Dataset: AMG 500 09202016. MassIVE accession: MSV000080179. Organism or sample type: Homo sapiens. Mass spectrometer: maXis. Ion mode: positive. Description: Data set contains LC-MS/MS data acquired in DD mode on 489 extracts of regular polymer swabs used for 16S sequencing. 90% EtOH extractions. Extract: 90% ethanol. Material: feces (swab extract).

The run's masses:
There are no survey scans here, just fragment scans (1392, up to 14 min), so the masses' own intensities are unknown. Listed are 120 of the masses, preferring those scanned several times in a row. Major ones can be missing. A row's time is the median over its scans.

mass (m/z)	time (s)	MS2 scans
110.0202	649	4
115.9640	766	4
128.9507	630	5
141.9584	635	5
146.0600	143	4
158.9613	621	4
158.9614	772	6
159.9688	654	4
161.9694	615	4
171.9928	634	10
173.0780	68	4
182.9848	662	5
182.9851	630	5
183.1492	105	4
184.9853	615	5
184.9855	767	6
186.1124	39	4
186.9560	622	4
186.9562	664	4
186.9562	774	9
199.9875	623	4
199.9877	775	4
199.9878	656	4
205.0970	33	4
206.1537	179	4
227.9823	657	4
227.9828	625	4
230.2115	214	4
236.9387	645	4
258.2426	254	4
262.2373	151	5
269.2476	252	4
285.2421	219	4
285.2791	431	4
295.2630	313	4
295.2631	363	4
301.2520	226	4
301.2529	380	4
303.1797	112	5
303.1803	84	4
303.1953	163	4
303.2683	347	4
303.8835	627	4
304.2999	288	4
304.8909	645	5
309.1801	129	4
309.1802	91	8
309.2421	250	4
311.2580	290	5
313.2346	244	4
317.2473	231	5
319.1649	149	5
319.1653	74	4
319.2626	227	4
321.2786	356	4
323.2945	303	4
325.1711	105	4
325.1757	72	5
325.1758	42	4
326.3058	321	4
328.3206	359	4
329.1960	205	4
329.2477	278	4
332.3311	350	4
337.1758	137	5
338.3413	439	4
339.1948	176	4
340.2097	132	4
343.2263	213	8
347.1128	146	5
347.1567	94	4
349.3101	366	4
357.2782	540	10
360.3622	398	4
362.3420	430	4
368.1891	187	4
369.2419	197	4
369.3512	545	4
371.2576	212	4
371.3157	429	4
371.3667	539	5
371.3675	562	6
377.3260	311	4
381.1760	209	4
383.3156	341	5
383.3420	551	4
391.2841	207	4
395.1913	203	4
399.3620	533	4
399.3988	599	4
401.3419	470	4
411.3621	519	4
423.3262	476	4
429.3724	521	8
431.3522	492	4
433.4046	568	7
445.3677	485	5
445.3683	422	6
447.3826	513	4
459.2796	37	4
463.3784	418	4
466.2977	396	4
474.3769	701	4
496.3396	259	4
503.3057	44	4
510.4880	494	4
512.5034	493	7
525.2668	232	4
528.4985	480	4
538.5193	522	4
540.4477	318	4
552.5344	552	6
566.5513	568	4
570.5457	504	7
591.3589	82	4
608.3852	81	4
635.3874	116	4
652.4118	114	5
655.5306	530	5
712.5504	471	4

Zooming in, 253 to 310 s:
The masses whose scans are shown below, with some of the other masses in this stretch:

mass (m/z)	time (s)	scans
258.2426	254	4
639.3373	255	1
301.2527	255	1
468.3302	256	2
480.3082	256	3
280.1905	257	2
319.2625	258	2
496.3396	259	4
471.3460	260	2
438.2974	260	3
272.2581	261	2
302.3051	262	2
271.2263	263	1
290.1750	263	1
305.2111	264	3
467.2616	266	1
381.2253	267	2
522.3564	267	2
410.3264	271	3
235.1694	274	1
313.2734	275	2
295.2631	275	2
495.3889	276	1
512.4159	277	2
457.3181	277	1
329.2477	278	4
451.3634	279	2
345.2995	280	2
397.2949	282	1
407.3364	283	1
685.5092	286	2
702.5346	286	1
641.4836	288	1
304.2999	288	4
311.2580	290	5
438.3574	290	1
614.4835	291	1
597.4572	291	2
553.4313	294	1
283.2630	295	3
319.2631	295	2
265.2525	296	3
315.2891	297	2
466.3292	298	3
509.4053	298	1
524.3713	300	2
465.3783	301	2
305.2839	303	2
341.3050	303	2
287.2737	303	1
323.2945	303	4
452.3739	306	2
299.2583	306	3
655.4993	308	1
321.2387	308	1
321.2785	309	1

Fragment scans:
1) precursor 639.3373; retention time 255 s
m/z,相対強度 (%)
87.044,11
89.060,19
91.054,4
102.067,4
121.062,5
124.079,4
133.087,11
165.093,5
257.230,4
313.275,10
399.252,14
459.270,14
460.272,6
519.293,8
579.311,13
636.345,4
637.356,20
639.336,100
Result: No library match. No confident formula. By mass alone: 91.054 C7H7+, 87.044 C4H7O2+. Commonly read as 91.054 (benzyl or tropylium), though other structures fit.

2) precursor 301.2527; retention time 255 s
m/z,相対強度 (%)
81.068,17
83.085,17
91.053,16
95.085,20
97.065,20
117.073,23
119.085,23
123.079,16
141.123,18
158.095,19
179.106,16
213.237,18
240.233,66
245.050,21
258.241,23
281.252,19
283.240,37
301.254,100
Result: Tentative composition C21H33O+. Some main peaks are unassigned, so the spectrum may be mixed.

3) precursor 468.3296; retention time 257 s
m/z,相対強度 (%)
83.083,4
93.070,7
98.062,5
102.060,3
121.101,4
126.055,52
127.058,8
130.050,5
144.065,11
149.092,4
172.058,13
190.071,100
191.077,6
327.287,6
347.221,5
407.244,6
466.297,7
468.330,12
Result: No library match. No confident formula. By mass alone: 144.065 C6H10NO3+, 126.055 C6H8NO2+, 93.070 C7H9+.

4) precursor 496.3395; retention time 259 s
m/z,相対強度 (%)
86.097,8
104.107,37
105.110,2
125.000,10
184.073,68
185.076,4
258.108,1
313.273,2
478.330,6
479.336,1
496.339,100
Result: lysophosphatidylcholine; LPC 16:0; C24H50NO7P; [M+H]+.
Fragment ions: 496.339 C24H51NO7P+ precursor; 478.330 C24H49NO6P+ loss of H2O; 184.073 C5H15NO4P+; 125.000 C2H6O4P+; 104.107 C5H14NO+; 86.097 C5H12N+

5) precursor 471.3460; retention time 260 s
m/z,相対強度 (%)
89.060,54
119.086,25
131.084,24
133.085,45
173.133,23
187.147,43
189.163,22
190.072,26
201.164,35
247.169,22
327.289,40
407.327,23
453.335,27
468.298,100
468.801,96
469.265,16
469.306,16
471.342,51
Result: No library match. No confident formula. Neutral losses: H2O to 453.335. By mass alone: 173.133 C13H17+, 119.086 C9H11+.

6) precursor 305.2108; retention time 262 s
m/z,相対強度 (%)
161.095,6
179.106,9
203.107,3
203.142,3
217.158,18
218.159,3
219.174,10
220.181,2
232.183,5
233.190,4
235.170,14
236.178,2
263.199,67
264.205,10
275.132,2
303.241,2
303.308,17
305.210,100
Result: Composition C19H29O3+; not identified further.
Fragment ions: 305.210 C19H29O3+ precursor; 263.199 C17H27O2+ loss of C2H2O; 233.190 C16H25O+ loss of C3H4O2; 219.174 C15H23O+ loss of C4H6O2; 217.158 C15H21O+ loss of C4H8O2; 203.107 C13H15O2+; 179.106 C11H15O2+; 161.095 C11H13O+

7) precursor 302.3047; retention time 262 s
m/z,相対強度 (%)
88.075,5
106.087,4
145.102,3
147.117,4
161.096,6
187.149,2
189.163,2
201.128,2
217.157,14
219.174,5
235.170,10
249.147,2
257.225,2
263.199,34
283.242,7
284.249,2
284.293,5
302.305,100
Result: Tentative composition C18H40NO2+.

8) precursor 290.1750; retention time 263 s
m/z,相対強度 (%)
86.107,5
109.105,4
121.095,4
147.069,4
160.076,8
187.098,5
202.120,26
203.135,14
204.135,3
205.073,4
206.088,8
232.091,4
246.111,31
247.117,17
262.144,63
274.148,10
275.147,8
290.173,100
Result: Composition C17H24NO3+; not identified further.

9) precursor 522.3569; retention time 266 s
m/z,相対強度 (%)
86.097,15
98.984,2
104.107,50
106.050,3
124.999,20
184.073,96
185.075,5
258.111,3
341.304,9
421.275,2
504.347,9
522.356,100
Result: lysophosphatidylcholine; LPC 18:1; C26H52NO7P; [M+H]+.
Fragment ions: 522.356 C26H53NO7P+ precursor; 341.304 C21H41O3+; 184.073 C5H15NO4P+; 124.999 C2H6O4P+; 104.107 C5H14NO+; 86.097 C5H12N+

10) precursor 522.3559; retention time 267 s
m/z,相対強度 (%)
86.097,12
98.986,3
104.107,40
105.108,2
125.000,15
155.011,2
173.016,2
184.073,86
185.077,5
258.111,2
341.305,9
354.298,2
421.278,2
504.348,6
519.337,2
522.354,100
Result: LPC 18:1, C26H52NO7P, [M+H]+; lysophosphatidylcholine by its class-specific fragments.
Fragment ions: 522.354 C26H53NO7P+ precursor; 341.305 C21H41O3+; 184.073 C5H15NO4P+; 125.000 C2H6O4P+; 104.107 C5H14NO+; 86.097 C5H12N+

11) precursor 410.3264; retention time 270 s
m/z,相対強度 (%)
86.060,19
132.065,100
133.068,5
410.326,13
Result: Tentative composition C24H44NO4+. Class: Carboxylic acids and derivatives.
Fragment ions: 410.326 C24H44NO4+ precursor; 132.065 C5H10NO3+; 86.060 C4H8NO+

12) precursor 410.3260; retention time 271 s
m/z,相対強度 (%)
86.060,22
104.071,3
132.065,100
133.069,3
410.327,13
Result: Tentative composition C24H44NO4+. Class: Carboxylic acids and derivatives.
Fragment ions: 410.327 C24H44NO4+ precursor; 132.065 C5H10NO3+; 86.060 C4H8NO+

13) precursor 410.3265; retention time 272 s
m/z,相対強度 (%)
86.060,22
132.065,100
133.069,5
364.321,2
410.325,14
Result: Tentative composition C24H44NO4+. Class: Carboxylic acids and derivatives.
Fragment ions: 410.325 C24H44NO4+ precursor; 132.065 C5H10NO3+; 86.060 C4H8NO+

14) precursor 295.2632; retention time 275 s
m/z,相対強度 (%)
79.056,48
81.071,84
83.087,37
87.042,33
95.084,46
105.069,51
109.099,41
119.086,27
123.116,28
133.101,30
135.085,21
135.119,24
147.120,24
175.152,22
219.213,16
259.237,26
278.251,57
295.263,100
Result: Composition C19H35O2+; not identified further. Some main peaks are unassigned, so the spectrum may be mixed.

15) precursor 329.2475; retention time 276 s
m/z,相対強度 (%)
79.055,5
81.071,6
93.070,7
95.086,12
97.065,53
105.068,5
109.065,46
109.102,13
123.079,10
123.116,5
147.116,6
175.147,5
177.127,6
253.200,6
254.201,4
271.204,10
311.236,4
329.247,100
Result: C22H33O2+; most likely C22H32O2 as [M+H]+. No structure assigned. Class: Steroids and steroid derivatives.
Chance of each structure for C22H32O2 [M+H]+: CC(C=O)C1CCC2C3CCC4=CC(=O)CCC4(C)C3CCC12C (0.40); CC1CC2=CC(=O)CCC2(C)C2CCC3(C)C(C=O)C(C)CC3C12 (0.03); none of these (0.57)
Fragment ions: 329.247 C22H33O2+ precursor; 311.236 C22H31O+ loss of H2O; 177.127 C12H17O+; 175.147 C13H19+; 147.116 C11H15+; 123.116 C9H15+; 109.065 C7H9O+; 97.065 C6H9O+; 95.086 C7H11+; 93.070 C7H9+; 79.055 C6H7+

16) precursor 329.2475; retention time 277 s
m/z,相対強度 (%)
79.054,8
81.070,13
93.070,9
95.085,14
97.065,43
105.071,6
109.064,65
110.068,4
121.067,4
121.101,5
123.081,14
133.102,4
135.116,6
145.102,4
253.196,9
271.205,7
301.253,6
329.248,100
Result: Composition C22H33O2+; not identified further. Class: Steroids and steroid derivatives.
Fragment ions: 329.248 C22H33O2+ precursor; 301.253 C21H33O+ loss of CO; 271.205 C19H27O+ loss of C3H6O; 135.116 C10H15+; 123.081 C8H11O+; 121.101 C9H13+; 109.064 C7H9O+; 105.071 C8H9+; 97.065 C6H9O+; 95.085 C7H11+; 93.070 C7H9+; 81.070 C6H9+; 79.054 C6H7+

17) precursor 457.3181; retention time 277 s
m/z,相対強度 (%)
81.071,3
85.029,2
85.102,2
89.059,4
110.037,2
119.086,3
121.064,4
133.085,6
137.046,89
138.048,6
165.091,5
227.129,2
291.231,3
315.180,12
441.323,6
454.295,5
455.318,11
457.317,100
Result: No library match. No confident formula. By mass alone: 165.091 C10H13O2+, 137.046 C5H5N4O+.

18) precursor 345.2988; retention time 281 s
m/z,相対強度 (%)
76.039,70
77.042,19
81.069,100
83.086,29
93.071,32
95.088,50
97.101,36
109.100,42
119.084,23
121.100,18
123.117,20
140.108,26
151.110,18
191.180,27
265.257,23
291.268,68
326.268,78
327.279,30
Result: Tentative composition C20H41O4+.

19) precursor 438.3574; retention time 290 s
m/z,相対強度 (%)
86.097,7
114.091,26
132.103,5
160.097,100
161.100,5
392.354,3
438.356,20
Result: C26H48NO4+; most likely C26H47NO4 as [M+H]+. No structure assigned. Class: Carboxylic acids and derivatives.
Fragment ions: 438.356 C26H48NO4+ precursor; 160.097 C7H14NO3+; 114.091 C6H12NO+; 86.097 C5H12N+

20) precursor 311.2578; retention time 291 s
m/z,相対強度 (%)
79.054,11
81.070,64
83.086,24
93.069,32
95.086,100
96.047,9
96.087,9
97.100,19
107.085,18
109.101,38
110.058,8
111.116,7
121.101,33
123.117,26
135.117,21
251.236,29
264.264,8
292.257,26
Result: Composition C19H35O3+; not identified further. Class: Fatty Acyls.
Fragment ions: 251.236 C17H31O+ loss of C2H4O2; 135.117 C10H15+; 123.117 C9H15+; 121.101 C9H13+; 111.116 C8H15+; 109.101 C8H13+; 107.085 C8H11+; 95.086 C7H11+; 93.069 C7H9+; 83.086 C6H11+; 81.070 C6H9+; 79.054 C6H7+

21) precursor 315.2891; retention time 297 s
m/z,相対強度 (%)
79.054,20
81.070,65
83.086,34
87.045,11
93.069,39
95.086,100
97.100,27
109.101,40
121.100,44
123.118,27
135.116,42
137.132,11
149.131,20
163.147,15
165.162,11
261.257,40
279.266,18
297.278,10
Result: C19H39O3+; most likely C19H38O3 as [M+H]+. No structure assigned.
Fragment ions: 297.278 C19H37O2+ loss of H2O; 261.257 C19H33+ loss of 3 H2O; 137.132 C10H17+; 135.116 C10H15+; 121.100 C9H13+; 109.101 C8H13+; 95.086 C7H11+; 93.069 C7H9+; 87.045 C4H7O2+; 83.086 C6H11+; 81.070 C6H9+; 79.054 C6H7+

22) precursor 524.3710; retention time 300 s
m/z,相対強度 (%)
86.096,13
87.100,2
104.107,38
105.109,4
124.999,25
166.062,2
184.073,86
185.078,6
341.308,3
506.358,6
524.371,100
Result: Fragments are those of a lysophosphatidylcholine. Mass fits LPC 18:0, C26H54NO7P, as [M+H]+.
Fragment ions: 524.371 C26H55NO7P+ precursor; 506.358 C26H53NO6P+ loss of H2O; 184.073 C5H15NO4P+; 124.999 C2H6O4P+; 104.107 C5H14NO+; 86.096 C5H12N+

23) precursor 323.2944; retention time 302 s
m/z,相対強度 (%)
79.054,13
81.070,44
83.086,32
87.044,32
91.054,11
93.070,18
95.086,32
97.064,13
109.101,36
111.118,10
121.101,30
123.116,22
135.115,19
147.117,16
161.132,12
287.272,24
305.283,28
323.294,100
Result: Composition C21H39O2+; not identified further.
Fragment ions: 323.294 C21H39O2+ precursor; 305.283 C21H37O+ loss of H2O; 161.132 C12H17+; 147.117 C11H15+; 123.116 C9H15+; 121.101 C9H13+; 109.101 C8H13+; 97.064 C6H9O+; 95.086 C7H11+; 93.070 C7H9+; 91.054 C7H7+; 87.044 C4H7O2+; 83.086 C6H11+; 81.070 C6H9+; 79.054 C6H7+

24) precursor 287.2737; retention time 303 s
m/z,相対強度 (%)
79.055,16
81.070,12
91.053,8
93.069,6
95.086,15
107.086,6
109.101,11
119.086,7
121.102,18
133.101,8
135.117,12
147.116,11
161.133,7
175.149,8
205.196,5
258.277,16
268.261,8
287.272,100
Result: Composition C21H35+; not identified further. Another ion of the same compound would help confirm this.
Fragment ions: 287.272 C21H35+ precursor; 205.196 C15H25+ loss of C6H10; 175.149 C13H19+; 161.133 C12H17+; 147.116 C11H15+; 135.117 C10H15+; 133.101 C10H13+; 119.086 C9H11+; 109.101 C8H13+; 107.086 C8H11+; 95.086 C7H11+; 93.069 C7H9+; 81.070 C6H9+; 79.055 C6H7+

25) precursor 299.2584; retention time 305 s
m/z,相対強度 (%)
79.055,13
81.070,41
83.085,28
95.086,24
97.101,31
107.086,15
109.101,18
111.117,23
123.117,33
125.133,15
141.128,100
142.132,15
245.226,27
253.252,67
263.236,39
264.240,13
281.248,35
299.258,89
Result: Composition C18H35O3+; not identified further. Class: Fatty Acyls.
Fragment ions: 299.258 C18H35O3+ precursor; 281.248 C18H33O2+ loss of H2O; 263.236 C18H31O+ loss of 2 H2O; 253.252 C17H33O+ loss of CH2O2; 245.226 C18H29+ loss of 3 H2O; 141.128 C9H17O+; 125.133 C9H17+; 123.117 C9H15+; 111.117 C8H15+; 109.101 C8H13+; 107.086 C8H11+; 97.101 C7H13+; 95.086 C7H11+; 83.085 C6H11+; 81.070 C6H9+; 79.055 C6H7+

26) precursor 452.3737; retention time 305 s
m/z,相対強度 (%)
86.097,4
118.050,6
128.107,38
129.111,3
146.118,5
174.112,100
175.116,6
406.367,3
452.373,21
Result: Level 4: C27H50NO4+.
Fragment ions: 452.373 C27H50NO4+ precursor; 174.112 C8H16NO3+; 146.118 C7H16NO2+; 128.107 C7H14NO+; 118.050 C4H8NO3+; 86.097 C5H12N+

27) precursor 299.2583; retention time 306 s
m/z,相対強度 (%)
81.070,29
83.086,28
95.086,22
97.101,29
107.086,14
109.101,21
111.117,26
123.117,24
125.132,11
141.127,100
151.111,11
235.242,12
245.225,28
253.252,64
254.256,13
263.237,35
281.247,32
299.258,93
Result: Composition C18H35O3+; not identified further. Class: Fatty Acyls.
Fragment ions: 299.258 C18H35O3+ precursor; 281.247 C18H33O2+ loss of H2O; 263.237 C18H31O+ loss of 2 H2O; 253.252 C17H33O+ loss of CH2O2; 245.225 C18H29+ loss of 3 H2O; 235.242 C17H31+ loss of CH2O2 + H2O; 151.111 C10H15O+; 141.127 C9H17O+; 125.132 C9H17+; 123.117 C9H15+; 111.117 C8H15+; 109.101 C8H13+; 107.086 C8H11+; 97.101 C7H13+; 95.086 C7H11+; 83.086 C6H11+; 81.070 C6H9+

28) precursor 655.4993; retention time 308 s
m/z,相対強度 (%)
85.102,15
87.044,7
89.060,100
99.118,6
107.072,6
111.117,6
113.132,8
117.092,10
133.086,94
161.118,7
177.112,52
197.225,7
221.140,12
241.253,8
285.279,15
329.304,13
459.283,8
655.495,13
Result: C34H71O11+; most likely C34H70O11 as [M+H]+. No structure assigned. Class: Organooxygen compounds.
Chance of each structure for C34H70O11 [M+H]+: CCCCCCCCCCCCCCOCCOCCOCCOCCOCCOCCOCCOCCOCCOCCO (0.47); none of these (0.53)
Fragment ions: 655.495 C34H71O11+ precursor; 329.304 C20H41O3+; 285.279 C18H37O2+; 241.253 C16H33O+; 177.112 C8H17O4+; 161.118 C8H17O3+; 133.086 C6H13O3+; 117.092 C6H13O2+; 113.132 C8H17+; 111.117 C8H15+; 99.118 C7H15+; 89.060 C4H9O2+; 87.044 C4H7O2+; 85.102 C6H13+

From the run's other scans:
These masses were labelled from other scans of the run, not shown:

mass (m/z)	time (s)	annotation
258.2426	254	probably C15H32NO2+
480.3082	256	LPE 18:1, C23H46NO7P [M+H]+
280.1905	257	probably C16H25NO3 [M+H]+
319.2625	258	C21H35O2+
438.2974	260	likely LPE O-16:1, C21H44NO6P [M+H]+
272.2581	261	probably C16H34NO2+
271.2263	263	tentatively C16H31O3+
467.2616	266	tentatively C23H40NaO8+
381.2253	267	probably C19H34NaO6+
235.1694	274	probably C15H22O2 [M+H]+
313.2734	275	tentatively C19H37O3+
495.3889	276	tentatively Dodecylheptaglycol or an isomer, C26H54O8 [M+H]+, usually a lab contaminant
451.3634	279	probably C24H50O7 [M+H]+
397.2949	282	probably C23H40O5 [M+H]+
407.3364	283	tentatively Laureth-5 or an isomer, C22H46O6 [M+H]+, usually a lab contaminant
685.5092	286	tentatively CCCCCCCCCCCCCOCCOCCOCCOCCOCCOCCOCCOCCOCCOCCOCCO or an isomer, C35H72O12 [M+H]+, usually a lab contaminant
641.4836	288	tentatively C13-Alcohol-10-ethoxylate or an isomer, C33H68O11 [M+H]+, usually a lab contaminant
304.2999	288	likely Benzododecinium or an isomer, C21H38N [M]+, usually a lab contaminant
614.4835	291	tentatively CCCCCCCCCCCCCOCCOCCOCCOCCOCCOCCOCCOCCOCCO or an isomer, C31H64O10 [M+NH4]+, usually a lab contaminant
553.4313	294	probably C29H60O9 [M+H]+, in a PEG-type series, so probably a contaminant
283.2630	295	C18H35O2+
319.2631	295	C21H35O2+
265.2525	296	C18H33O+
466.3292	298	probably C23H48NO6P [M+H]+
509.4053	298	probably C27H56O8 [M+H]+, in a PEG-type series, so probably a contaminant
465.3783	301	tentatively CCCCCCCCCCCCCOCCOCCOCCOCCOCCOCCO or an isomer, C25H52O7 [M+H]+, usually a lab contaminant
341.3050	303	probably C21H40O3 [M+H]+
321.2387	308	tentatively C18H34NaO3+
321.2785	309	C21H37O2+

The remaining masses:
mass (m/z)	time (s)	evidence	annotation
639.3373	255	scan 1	unknown
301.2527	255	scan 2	tentatively C21H33O+ (the spectrum may be mixed)
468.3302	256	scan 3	unknown
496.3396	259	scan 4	LPC 16:0, C24H50NO7P [M+H]+
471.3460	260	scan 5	unknown
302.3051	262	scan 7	tentatively C18H40NO2+
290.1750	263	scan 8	probably C17H24NO3+
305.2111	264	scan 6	C19H29O3+
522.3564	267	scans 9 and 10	LPC 18:1, C26H52NO7P [M+H]+
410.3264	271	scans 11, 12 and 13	tentatively C24H44NO4+
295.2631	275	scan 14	probably C19H35O2+ (the spectrum may be mixed)
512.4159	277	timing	probably [M+NH4]+ of the molecule that gives 495.3889 (tentatively Dodecylheptaglycol or an isomer), usually a lab contaminant
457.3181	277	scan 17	unknown
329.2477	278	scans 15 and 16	probably C22H32O2 [M+H]+
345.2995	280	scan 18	tentatively C20H41O4+
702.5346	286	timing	probably [M+NH4]+ of the molecule that gives 685.5092 (C35H72O12), usually a lab contaminant
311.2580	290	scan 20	C19H35O3+
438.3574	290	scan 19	probably C26H47NO4 [M+H]+
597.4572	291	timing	probably [M+H]+ of the molecule that gives 614.4835 (tentatively CCCCCCCCCCCCCOCCOCCOCCOCCOCCOCCOCCOCCOCCO or an isomer), usually a lab contaminant
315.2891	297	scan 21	probably C19H38O3 [M+H]+
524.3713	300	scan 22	LPC 18:0, C26H54NO7P [M+H]+
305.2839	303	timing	probably [M+H-2H2O]+ of the molecule that gives 341.3050 (C21H40O3)
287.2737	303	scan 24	probably C21H35+
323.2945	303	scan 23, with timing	probably [M+H-H2O]+ of the molecule that gives 341.3050 (C21H40O3)
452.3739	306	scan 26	C27H50NO4+
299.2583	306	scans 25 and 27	C18H35O3+
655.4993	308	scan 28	probably C34H70O11 [M+H]+, in a PEG-type series, so probably a contaminant

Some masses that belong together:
- At 276 s, 2 masses probably come from one molecule, tentatively Dodecylheptaglycol or an isomer (C26H54O8), usually a lab contaminant: 495.3889 [M+H]+ and 512.4159 [M+NH4]+.
- At 286 s, 2 masses probably come from one molecule, tentatively CCCCCCCCCCCCCOCCOCCOCCOCCOCCOCCOCCOCCOCCOCCOCCO or an isomer (C35H72O12), usually a lab contaminant: 685.5092 [M+H]+ and 702.5346 [M+NH4]+.
- At 291 s, 2 masses probably come from one molecule, tentatively CCCCCCCCCCCCCOCCOCCOCCOCCOCCOCCOCCOCCOCCO or an isomer (C31H64O10), usually a lab contaminant: 614.4835 [M+NH4]+ and 597.4572 [M+H]+.
- At 303 s, 3 masses probably come from one molecule, C21H40O3: 341.3050 [M+H]+, 323.2945 [M+H-H2O]+ and 305.2839 [M+H-2H2O]+.